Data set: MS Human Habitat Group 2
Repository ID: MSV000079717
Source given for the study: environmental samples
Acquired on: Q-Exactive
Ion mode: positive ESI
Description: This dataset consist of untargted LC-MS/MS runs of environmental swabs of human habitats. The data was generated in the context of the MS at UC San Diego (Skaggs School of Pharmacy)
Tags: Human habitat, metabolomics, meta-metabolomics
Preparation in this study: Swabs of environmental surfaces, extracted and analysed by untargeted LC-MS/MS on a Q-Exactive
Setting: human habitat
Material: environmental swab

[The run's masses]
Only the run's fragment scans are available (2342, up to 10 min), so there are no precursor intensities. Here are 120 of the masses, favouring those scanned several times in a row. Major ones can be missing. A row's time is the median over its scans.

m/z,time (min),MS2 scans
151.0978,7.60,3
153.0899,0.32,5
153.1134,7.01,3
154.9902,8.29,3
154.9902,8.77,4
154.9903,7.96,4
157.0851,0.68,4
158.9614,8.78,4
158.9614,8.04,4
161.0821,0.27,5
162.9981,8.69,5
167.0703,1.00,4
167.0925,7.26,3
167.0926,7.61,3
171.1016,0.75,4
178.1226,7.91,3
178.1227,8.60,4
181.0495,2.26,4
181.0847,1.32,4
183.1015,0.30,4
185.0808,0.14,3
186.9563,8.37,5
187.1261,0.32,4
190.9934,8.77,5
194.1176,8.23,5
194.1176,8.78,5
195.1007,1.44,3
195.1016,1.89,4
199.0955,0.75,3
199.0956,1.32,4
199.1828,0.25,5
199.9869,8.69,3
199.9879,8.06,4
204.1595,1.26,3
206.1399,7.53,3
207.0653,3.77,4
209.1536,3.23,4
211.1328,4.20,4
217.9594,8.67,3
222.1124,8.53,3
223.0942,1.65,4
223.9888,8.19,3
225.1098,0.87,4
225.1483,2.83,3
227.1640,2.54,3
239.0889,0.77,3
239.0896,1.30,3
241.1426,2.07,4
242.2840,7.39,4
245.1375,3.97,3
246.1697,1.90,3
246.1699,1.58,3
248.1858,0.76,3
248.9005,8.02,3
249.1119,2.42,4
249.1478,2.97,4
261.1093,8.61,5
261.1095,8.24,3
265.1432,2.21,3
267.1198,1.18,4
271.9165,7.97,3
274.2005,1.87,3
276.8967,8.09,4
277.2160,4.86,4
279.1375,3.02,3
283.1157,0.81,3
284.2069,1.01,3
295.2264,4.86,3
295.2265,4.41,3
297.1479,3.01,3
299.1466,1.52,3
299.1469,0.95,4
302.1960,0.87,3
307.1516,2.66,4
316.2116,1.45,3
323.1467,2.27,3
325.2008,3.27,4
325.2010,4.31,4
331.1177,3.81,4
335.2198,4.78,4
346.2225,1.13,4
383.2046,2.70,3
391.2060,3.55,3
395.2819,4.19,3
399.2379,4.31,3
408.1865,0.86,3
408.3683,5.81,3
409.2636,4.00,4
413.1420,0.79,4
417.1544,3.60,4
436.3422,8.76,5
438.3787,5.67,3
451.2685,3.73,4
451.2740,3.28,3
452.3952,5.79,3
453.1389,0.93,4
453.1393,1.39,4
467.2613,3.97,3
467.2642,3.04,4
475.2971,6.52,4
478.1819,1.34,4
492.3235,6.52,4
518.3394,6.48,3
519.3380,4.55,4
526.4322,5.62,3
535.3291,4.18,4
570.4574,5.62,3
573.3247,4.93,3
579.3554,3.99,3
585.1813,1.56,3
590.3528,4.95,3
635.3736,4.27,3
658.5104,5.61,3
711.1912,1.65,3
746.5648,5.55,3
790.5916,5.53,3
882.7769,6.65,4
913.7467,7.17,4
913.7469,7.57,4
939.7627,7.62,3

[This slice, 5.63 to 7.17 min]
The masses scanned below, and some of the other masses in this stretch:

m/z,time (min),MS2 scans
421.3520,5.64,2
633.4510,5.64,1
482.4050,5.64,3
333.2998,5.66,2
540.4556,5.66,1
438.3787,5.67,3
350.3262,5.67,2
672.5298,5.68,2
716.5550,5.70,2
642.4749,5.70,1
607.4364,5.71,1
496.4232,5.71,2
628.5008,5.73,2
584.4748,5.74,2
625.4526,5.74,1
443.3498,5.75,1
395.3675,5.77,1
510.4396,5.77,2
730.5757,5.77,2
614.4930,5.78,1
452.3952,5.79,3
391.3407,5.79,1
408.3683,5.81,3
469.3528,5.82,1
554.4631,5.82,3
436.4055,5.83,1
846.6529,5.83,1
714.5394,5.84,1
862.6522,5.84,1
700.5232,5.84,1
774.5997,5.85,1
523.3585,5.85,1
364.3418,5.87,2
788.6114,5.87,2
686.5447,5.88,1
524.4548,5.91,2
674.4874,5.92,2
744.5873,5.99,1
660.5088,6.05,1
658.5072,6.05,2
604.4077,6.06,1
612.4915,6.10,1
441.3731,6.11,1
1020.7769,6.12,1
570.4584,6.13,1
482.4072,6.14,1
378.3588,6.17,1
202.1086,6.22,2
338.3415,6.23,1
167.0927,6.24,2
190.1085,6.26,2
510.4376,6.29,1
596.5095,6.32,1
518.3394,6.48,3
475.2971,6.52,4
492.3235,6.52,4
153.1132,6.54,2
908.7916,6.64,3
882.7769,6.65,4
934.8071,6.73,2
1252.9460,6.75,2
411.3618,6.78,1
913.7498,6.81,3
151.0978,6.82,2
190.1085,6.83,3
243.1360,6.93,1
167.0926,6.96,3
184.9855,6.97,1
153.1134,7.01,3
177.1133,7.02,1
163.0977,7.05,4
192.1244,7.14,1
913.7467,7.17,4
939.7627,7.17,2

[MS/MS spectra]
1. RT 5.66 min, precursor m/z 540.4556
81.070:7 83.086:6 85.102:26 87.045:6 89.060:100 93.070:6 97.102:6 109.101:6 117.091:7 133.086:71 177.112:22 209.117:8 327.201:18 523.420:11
Small ions: 117.091 C6H13O2+, 109.101 C8H13+, 97.102 C7H13+, 93.070 C7H9+, 89.060 C4H9O2+, 87.045 C4H7O2+, 85.102 C6H13+, 83.086 C6H11+, 81.070 C6H9+. Commonly read as 89.060 (polyethylene glycol unit), though other structures fit.

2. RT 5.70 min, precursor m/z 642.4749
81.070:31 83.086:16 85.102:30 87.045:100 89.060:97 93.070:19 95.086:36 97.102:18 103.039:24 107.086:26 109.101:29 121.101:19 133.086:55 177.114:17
Small ions: 109.101 C8H13+, 107.086 C8H11+, 103.039 C4H7O3+, 97.102 C7H13+, 95.086 C7H11+, 93.070 C7H9+, 89.060 C4H9O2+, 87.045 C4H7O2+, 85.102 C6H13+, 83.086 C6H11+, 81.070 C6H9+. Commonly read as 89.060 (polyethylene glycol unit), though other structures fit.

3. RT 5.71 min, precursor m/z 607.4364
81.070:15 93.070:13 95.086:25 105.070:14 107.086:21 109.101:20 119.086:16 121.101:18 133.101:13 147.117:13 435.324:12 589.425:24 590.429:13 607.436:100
Mass differences fit H2O to 589.425. Small ions: 147.117 C11H15+, 119.086 C9H11+, 109.101 C8H13+, 107.086 C8H11+, 105.070 C8H9+, 95.086 C7H11+, 93.070 C7H9+, 81.070 C6H9+.

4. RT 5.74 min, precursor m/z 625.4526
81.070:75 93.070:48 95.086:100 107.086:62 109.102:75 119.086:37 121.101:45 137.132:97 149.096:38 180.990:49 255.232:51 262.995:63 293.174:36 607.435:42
Small ions: 137.132 C10H17+, 119.086 C9H11+, 109.102 C8H13+, 107.086 C8H11+, 95.086 C7H11+, 93.070 C7H9+, 81.070 C6H9+.

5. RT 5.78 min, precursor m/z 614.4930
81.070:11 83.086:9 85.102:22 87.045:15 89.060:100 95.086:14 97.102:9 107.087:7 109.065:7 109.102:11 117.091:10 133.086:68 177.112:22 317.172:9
Small ions: 117.091 C6H13O2+, 109.102 C8H13+, 109.065 C7H9O+, 97.102 C7H13+, 95.086 C7H11+, 89.060 C4H9O2+, 87.045 C4H7O2+, 85.102 C6H13+, 83.086 C6H11+, 81.070 C6H9+. Commonly read as 89.060 (polyethylene glycol unit), though other structures fit.

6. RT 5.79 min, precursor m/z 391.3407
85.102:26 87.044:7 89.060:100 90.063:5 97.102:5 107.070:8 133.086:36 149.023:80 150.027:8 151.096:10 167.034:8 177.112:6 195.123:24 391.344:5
Likely 2-[2-[2-(2-tetradecoxyethoxy)ethoxy]ethoxy]ethanol, CCCCCCCCCCCCCCOCCOCCOCCOCCO or a close isomer (C22H46O5, [M+H]+).
Peak assignments: 85.102: C6H13+ | 87.044: C4H7O2+ | 97.102: C7H13+ | 107.070: C4H11O3+ | 151.096: C6H15O4+ | 195.123: C8H19O5+ | 391.344: C22H47O5+ (precursor)

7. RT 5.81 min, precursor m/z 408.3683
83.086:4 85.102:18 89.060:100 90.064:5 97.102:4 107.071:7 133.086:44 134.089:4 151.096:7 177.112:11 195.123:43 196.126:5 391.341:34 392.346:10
Elutes with scan 6, and together they fit one molecule, C22H46O5, as [M+H]+ there and [M+NH4]+ here. Tentatively 2-[2-[2-(2-tetradecoxyethoxy)ethoxy]ethoxy]ethanol, CCCCCCCCCCCCCCOCCOCCOCCOCCO or a related isomer (C22H46O5, [M+NH4]+).
Peak assignments: 85.102: C6H13+ | 107.071: C4H11O3+ | 151.096: C6H15O4+ | 195.123: C8H19O5+ | 391.341: C22H47O5+

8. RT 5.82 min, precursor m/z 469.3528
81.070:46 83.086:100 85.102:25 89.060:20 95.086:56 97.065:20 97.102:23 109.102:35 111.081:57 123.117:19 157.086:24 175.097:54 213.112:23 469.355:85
Ion formula probably C27H49O6+.
Peak assignments: 81.070: C6H9+ | 83.086: C6H11+ | 85.102: C6H13+ | 95.086: C7H11+ | 97.065: C6H9O+ | 97.102: C7H13+ | 109.102: C8H13+ | 111.081: C7H11O+ | 123.117: C9H15+ | 157.086: C8H13O3+ | 175.097: C8H15O4+ | 213.112: C11H17O4+ | 469.355: C27H49O6+ (precursor)

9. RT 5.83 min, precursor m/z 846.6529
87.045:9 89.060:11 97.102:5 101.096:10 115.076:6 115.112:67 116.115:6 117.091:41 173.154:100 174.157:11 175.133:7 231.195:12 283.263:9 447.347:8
Likely formula C43H88O14 ([M+NH4]+, ion C43H92NO14+).
Peak assignments: 87.045: C4H7O2+ | 89.060: C4H9O2+ | 97.102: C7H13+ | 101.096: C6H13O+ | 115.076: C6H11O2+ | 115.112: C7H15O+ | 117.091: C6H13O2+ | 173.154: C10H21O2+ | 175.133: C9H19O3+ | 231.195: C13H27O3+ | 283.263: C18H35O2+ | 447.347: C28H47O4+
Possible structures for C43H88O14 [M+NH4]+ (probability): CCCCOCC(C)OCC(C)OCC(C)OCC(C)OCC(C)OCC(C)OCC(C)OCC(C)OCC(C)OCC(C)OCC(C)OCC(C)OCC(C)O (in silico), p=17% | CCCCOC(C)COC(C)COC(C)COC(C)COC(C)COC(C)COC(C)COC(C)COC(C)COC(C)COC(C)COC(C)COC(C)CO, p=9% | something else, p=74%

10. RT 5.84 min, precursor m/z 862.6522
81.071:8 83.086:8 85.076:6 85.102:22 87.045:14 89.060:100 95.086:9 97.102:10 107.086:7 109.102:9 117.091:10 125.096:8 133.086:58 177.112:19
Small ions: 117.091 C6H13O2+, 109.102 C8H13+, 107.086 C8H11+, 97.102 C7H13+, 95.086 C7H11+, 89.060 C4H9O2+, 87.045 C4H7O2+, 85.102 C6H13+, 85.076 C4H9N2+, 83.086 C6H11+, 81.071 C6H9+. Commonly read as 89.060 (polyethylene glycol unit), though other structures fit.

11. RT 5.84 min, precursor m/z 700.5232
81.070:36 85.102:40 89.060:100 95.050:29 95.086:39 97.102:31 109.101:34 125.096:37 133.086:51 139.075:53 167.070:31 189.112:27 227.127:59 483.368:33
Small ions: 109.101 C8H13+, 97.102 C7H13+, 95.086 C7H11+, 95.050 C6H7O+, 89.060 C4H9O2+, 85.102 C6H13+, 81.070 C6H9+. Commonly read as 89.060 (polyethylene glycol unit), though other structures fit.

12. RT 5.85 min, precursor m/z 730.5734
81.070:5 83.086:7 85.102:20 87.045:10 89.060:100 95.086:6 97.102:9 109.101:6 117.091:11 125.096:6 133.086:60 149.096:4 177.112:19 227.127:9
Small ions: 117.091 C6H13O2+, 109.101 C8H13+, 97.102 C7H13+, 95.086 C7H11+, 89.060 C4H9O2+, 87.045 C4H7O2+, 85.102 C6H13+, 83.086 C6H11+. Commonly read as 89.060 (polyethylene glycol unit), though other structures fit.

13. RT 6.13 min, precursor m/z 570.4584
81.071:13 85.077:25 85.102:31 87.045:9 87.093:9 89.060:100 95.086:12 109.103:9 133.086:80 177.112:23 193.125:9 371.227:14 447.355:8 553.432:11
Likely formula C29H60O9 ([M+NH4]+, ion C29H64NO9+).
Peak assignments: 81.071: C6H9+ | 85.102: C6H13+ | 89.060: C4H9O2+ | 95.086: C7H11+ | 177.112: C8H17O4+ | 371.227: C16H35O9+ | 553.432: C29H61O9+

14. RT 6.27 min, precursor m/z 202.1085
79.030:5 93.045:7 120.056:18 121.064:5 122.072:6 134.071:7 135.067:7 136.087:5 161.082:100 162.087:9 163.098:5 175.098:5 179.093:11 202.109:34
Composition C10H12N5+; not identified further.
Peak assignments: 79.030: C4H3N2+ | 93.045: C5H5N2+ | 120.056: C6H6N3+ | 122.072: C6H8N3+ | 134.071: C7H8N3+ | 136.087: C7H10N3+ | 161.082: C8H9N4+ | 163.098: C8H11N4+ | 175.098: C9H11N4+ | 202.109: C10H12N5+ (precursor)

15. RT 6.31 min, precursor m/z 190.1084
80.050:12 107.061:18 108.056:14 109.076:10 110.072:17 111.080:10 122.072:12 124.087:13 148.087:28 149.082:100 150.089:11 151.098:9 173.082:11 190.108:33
Composition C9H12N5+; not identified further.
Peak assignments: 80.050: C5H6N+ | 107.061: C6H7N2+ | 108.056: C5H6N3+ | 109.076: C6H9N2+ | 110.072: C5H8N3+ | 122.072: C6H8N3+ | 124.087: C6H10N3+ | 148.087: C8H10N3+ | 149.082: C7H9N4+ | 151.098: C7H11N4+ | 173.082: C9H9N4+ | 190.108: C9H12N5+ (precursor)

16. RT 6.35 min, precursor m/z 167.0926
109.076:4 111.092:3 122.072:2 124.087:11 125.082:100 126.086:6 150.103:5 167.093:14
Composition C7H11N4O+; not identified further.
Peak assignments: 109.076: C6H9N2+ | 124.087: C6H10N3+ | 125.082: C5H9N4+ | 167.093: C7H11N4O+ (precursor)

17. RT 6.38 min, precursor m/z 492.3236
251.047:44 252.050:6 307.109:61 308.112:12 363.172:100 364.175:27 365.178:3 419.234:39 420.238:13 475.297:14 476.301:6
[M+NH4]+ of C28H43O4P; best candidate, uncertain: bis(2,4-ditert-butylphenyl) hydrogen phosphate, CC(C)(C)c1ccc(OP(=O)(O)Oc2ccc(C(C)(C)C)cc2C(C)(C)C)c(C(C)(C)C)c1.
Peak assignments: 251.047: C12H12O4P+ | 307.109: C16H20O4P+ | 363.172: C20H28O4P+ | 419.234: C24H36O4P+ | 475.297: C28H44O4P+
Possible structures for C28H43O4P [M+NH4]+ (probability): bis(2,4-ditert-butylphenyl) hydrogen phosphate, CC(C)(C)c1ccc(OP(=O)(O)Oc2ccc(C(C)(C)C)cc2C(C)(C)C)c(C(C)(C)C)c1, p=64% | bis(2,6-ditert-butylphenyl) hydrogen phosphate, CC(C)(C)c1cccc(C(C)(C)C)c1OP(=O)(O)Oc1c(C(C)(C)C)cccc1C(C)(C)C, p=4% | bis(3,5-ditert-butylphenyl) hydrogen phosphate, CC(C)(C)c1cc(OP(=O)(O)Oc2cc(C(C)(C)C)cc(C(C)(C)C)c2)cc(C(C)(C)C)c1, p=3% | something else, p=29%

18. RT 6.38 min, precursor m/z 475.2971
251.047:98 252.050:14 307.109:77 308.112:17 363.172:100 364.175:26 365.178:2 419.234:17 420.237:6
Comes out with scan 17, and the two masses fit one molecule, C28H43O4P, as [M+NH4]+ there and [M+H]+ here. The ion is then C28H44O4P+.
Peak assignments: 251.047: C12H12O4P+ | 307.109: C16H20O4P+ | 363.172: C20H28O4P+ | 419.234: C24H36O4P+

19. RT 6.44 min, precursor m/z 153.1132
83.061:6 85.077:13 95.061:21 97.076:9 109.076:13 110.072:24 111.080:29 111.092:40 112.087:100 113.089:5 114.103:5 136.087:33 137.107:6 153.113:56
Composition C7H13N4+; not identified further.
Peak assignments: 83.061: C4H7N2+ | 85.077: C4H9N2+ | 95.061: C5H7N2+ | 97.076: C5H9N2+ | 109.076: C6H9N2+ | 110.072: C5H8N3+ | 111.092: C6H11N2+ | 112.087: C5H10N3+ | 114.103: C5H12N3+ | 136.087: C7H10N3+ | 153.113: C7H13N4+ (precursor)

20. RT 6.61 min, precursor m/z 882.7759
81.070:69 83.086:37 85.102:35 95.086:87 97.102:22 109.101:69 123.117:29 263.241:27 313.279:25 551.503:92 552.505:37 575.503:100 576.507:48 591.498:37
Small ions: 123.117 C9H15+, 109.101 C8H13+, 97.102 C7H13+, 95.086 C7H11+, 85.102 C6H13+, 83.086 C6H11+, 81.070 C6H9+.

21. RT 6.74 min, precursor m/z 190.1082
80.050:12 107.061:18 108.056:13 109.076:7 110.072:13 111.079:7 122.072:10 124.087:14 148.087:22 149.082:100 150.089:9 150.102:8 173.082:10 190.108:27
Composition C9H12N5+; not identified further.
Peak assignments: 80.050: C5H6N+ | 107.061: C6H7N2+ | 108.056: C5H6N3+ | 109.076: C6H9N2+ | 110.072: C5H8N3+ | 122.072: C6H8N3+ | 124.087: C6H10N3+ | 148.087: C8H10N3+ | 149.082: C7H9N4+ | 150.102: C8H12N3+ | 173.082: C9H9N4+ | 190.108: C9H12N5+ (precursor)

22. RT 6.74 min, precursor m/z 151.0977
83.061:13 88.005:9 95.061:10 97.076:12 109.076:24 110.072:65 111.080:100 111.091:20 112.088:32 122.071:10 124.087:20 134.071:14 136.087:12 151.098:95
Composition C7H11N4+; not identified further.
Peak assignments: 83.061: C4H7N2+ | 95.061: C5H7N2+ | 97.076: C5H9N2+ | 109.076: C6H9N2+ | 110.072: C5H8N3+ | 111.091: C6H11N2+ | 112.088: C5H10N3+ | 122.071: C6H8N3+ | 124.087: C6H10N3+ | 134.071: C7H8N3+ | 151.098: C7H11N4+ (precursor)

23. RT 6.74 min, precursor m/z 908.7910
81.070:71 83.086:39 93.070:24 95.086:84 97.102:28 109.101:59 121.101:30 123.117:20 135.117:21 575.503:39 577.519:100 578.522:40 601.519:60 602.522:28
Ion formula probably C55H106NO8+.
Peak assignments: 81.070: C6H9+ | 83.086: C6H11+ | 93.070: C7H9+ | 95.086: C7H11+ | 97.102: C7H13+ | 109.101: C8H13+ | 123.117: C9H15+ | 135.117: C10H15+ | 575.503: C37H67O4+ | 577.519: C37H69O4+

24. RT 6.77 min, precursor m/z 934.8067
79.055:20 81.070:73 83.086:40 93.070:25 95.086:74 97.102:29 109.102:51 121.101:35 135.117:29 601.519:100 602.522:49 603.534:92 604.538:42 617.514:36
Likely formula C57H104O8 ([M+NH4]+, ion C57H108NO8+).
Peak assignments: 79.055: C6H7+ | 81.070: C6H9+ | 83.086: C6H11+ | 93.070: C7H9+ | 95.086: C7H11+ | 97.102: C7H13+ | 109.102: C8H13+ | 135.117: C10H15+ | 601.519: C39H69O4+ | 603.534: C39H71O4+ | 617.514: C39H69O5+

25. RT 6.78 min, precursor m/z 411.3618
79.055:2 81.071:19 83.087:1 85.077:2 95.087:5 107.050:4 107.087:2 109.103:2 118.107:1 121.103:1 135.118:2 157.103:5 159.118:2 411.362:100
Composition C29H47O+; not identified further. A better scan would help confirm this.

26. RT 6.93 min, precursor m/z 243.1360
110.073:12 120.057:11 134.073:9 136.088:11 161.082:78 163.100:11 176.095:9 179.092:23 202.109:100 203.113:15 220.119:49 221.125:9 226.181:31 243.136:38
Composition C12H15N6+; not identified further. Another ion of the same compound would help confirm this.
Peak assignments: 161.082: C8H9N4+ | 202.109: C10H12N5+ | 243.136: C12H15N6+ (precursor)

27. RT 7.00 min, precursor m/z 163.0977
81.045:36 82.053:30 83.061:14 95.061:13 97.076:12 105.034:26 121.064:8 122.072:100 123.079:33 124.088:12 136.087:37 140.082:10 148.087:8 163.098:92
Composition C8H11N4+; not identified further.
Peak assignments: 81.045: C4H5N2+ | 83.061: C4H7N2+ | 95.061: C5H7N2+ | 97.076: C5H9N2+ | 122.072: C6H8N3+ | 124.088: C6H10N3+ | 136.087: C7H10N3+ | 163.098: C8H11N4+ (precursor)

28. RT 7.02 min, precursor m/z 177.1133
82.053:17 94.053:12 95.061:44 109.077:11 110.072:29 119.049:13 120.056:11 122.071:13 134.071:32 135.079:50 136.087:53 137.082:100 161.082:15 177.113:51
Composition C9H13N4+; not identified further.
Peak assignments: 94.053: C5H6N2+• | 95.061: C5H7N2+ | 109.077: C6H9N2+ | 110.072: C5H8N3+ | 120.056: C6H6N3+ | 122.071: C6H8N3+ | 134.071: C7H8N3+ | 136.087: C7H10N3+ | 137.082: C6H9N4+ | 161.082: C8H9N4+ | 177.113: C9H13N4+ (precursor)

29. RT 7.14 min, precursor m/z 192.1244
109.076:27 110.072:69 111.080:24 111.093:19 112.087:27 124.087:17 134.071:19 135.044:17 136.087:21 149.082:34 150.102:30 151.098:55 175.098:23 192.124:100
Composition C9H14N5+; not identified further.
Peak assignments: 109.076: C6H9N2+ | 110.072: C5H8N3+ | 112.087: C5H10N3+ | 124.087: C6H10N3+ | 134.071: C7H8N3+ | 136.087: C7H10N3+ | 149.082: C7H9N4+ | 150.102: C8H12N3+ | 151.098: C7H11N4+ | 175.098: C9H11N4+ | 192.124: C9H14N5+ (precursor)

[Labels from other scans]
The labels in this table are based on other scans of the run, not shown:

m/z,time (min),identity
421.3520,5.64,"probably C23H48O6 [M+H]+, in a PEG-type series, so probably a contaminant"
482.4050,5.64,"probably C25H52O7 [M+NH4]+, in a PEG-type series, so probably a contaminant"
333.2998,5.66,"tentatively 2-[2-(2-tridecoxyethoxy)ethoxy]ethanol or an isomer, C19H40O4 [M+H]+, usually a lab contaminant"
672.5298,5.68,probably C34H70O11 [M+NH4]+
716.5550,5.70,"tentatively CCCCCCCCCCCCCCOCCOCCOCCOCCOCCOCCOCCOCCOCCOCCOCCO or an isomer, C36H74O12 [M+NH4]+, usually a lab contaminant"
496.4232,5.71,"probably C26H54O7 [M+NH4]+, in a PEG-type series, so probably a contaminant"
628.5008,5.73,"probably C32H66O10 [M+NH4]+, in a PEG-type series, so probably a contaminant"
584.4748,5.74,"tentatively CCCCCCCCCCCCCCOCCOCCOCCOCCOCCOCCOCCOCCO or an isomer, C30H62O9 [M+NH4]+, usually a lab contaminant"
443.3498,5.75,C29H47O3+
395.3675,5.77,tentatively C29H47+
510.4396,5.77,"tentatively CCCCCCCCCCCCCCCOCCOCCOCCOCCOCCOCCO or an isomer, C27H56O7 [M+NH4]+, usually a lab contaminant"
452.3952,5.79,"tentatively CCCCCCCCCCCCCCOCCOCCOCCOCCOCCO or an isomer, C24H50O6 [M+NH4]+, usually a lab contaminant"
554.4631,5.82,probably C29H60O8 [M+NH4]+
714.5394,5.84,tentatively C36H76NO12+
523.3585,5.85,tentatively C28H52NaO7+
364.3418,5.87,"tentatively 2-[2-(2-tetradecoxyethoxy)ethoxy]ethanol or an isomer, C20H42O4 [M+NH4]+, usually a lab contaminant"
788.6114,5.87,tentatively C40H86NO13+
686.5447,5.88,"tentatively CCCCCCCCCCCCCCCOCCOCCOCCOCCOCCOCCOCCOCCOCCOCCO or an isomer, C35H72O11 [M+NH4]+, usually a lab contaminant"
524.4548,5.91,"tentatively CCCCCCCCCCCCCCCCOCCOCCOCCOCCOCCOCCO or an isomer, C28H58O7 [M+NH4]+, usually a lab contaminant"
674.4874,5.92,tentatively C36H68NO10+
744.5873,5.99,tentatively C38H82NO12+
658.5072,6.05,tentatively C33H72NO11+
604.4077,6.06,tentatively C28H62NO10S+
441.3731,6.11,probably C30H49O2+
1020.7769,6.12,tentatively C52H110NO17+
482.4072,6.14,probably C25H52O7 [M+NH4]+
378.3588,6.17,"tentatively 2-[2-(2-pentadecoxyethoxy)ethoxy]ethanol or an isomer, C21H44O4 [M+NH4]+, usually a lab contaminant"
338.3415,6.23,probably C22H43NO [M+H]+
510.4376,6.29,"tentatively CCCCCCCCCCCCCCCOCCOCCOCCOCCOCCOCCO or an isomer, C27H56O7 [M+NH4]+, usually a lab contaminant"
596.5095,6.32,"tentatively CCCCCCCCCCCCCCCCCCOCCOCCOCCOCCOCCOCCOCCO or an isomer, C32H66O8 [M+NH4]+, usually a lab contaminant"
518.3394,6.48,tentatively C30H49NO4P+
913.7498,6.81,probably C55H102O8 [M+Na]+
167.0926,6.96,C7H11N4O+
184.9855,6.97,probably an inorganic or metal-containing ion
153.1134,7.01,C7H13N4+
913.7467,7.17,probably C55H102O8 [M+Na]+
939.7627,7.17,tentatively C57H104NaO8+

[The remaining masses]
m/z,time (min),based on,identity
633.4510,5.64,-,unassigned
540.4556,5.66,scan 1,unassigned
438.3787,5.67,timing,"probably [M+NH4]+ of the molecule that gives 421.3520 (C23H48O6), in a PEG-type series, so probably a contaminant"
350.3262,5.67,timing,"probably [M+NH4]+ of the molecule that gives 333.2998 (tentatively 2-[2-(2-tridecoxyethoxy)ethoxy]ethanol or an isomer), usually a lab contaminant"
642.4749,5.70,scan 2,unassigned
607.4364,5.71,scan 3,unassigned
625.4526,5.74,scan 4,unassigned
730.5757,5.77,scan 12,unassigned
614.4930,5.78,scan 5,unassigned
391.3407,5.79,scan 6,"likely 2-[2-[2-(2-tetradecoxyethoxy)ethoxy]ethoxy]ethanol or an isomer, C22H46O5 [M+H]+, usually a lab contaminant"
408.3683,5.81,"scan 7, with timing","probably [M+NH4]+ of the molecule that gives 391.3407 (C22H46O5), usually a lab contaminant"
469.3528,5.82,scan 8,tentatively C27H49O6+
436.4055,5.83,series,"probably a PEG-type polymer or detergent, one of a series 44.026 Da apart in neutral mass"
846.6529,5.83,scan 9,probably C43H88O14 [M+NH4]+
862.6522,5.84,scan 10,unassigned
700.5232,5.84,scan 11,unassigned
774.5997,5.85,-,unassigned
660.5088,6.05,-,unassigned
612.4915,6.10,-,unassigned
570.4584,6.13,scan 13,probably C29H60O9 [M+NH4]+
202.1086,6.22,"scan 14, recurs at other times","C10H12N5+ (perhaps background, or a peak's tail)"
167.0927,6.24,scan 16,C7H11N4O+
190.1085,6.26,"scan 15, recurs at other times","C9H12N5+ (perhaps background, or a peak's tail)"
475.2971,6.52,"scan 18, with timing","probably [M+H]+ of the molecule that gives 492.3235 (C28H43O4P), usually a lab contaminant"
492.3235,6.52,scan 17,"tentatively bis(2,4-ditert-butylphenyl) hydrogen phosphate, C28H43O4P [M+NH4]+, usually a lab contaminant"
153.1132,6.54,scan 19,C7H13N4+
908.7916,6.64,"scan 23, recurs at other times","tentatively C55H106NO8+ (perhaps background, or a peak's tail)"
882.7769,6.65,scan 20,unassigned
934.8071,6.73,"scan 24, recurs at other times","probably C57H104O8 [M+NH4]+ (perhaps background, or a peak's tail)"
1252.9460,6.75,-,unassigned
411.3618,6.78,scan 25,probably C29H47O+
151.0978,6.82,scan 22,C7H11N4+
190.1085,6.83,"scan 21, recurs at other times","C9H12N5+ (perhaps background, or a peak's tail)"
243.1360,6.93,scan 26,probably C12H15N6+
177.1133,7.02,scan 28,C9H13N4+
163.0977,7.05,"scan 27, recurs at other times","C8H11N4+ (perhaps background, or a peak's tail)"
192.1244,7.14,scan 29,C9H14N5+

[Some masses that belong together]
- At 5.64 min, 2 masses probably come from one molecule, C23H48O6, in a PEG-type series, so probably a contaminant: 421.3520 [M+H]+ and 438.3787 [M+NH4]+.
- At 5.66 min, 2 masses probably come from one molecule, tentatively 2-[2-(2-tridecoxyethoxy)ethoxy]ethanol or an isomer (C19H40O4), usually a lab contaminant: 333.2998 [M+H]+ and 350.3262 [M+NH4]+.
- At 5.79 min, 2 masses probably come from one molecule, likely 2-[2-[2-(2-tetradecoxyethoxy)ethoxy]ethoxy]ethanol or an isomer (C22H46O5), usually a lab contaminant: 391.3407 [M+H]+ and 408.3683 [M+NH4]+.
- At 6.52 min, 2 masses probably come from one molecule, tentatively bis(2,4-ditert-butylphenyl) hydrogen phosphate (C28H43O4P), usually a lab contaminant: 492.3235 [M+NH4]+ and 475.2971 [M+H]+.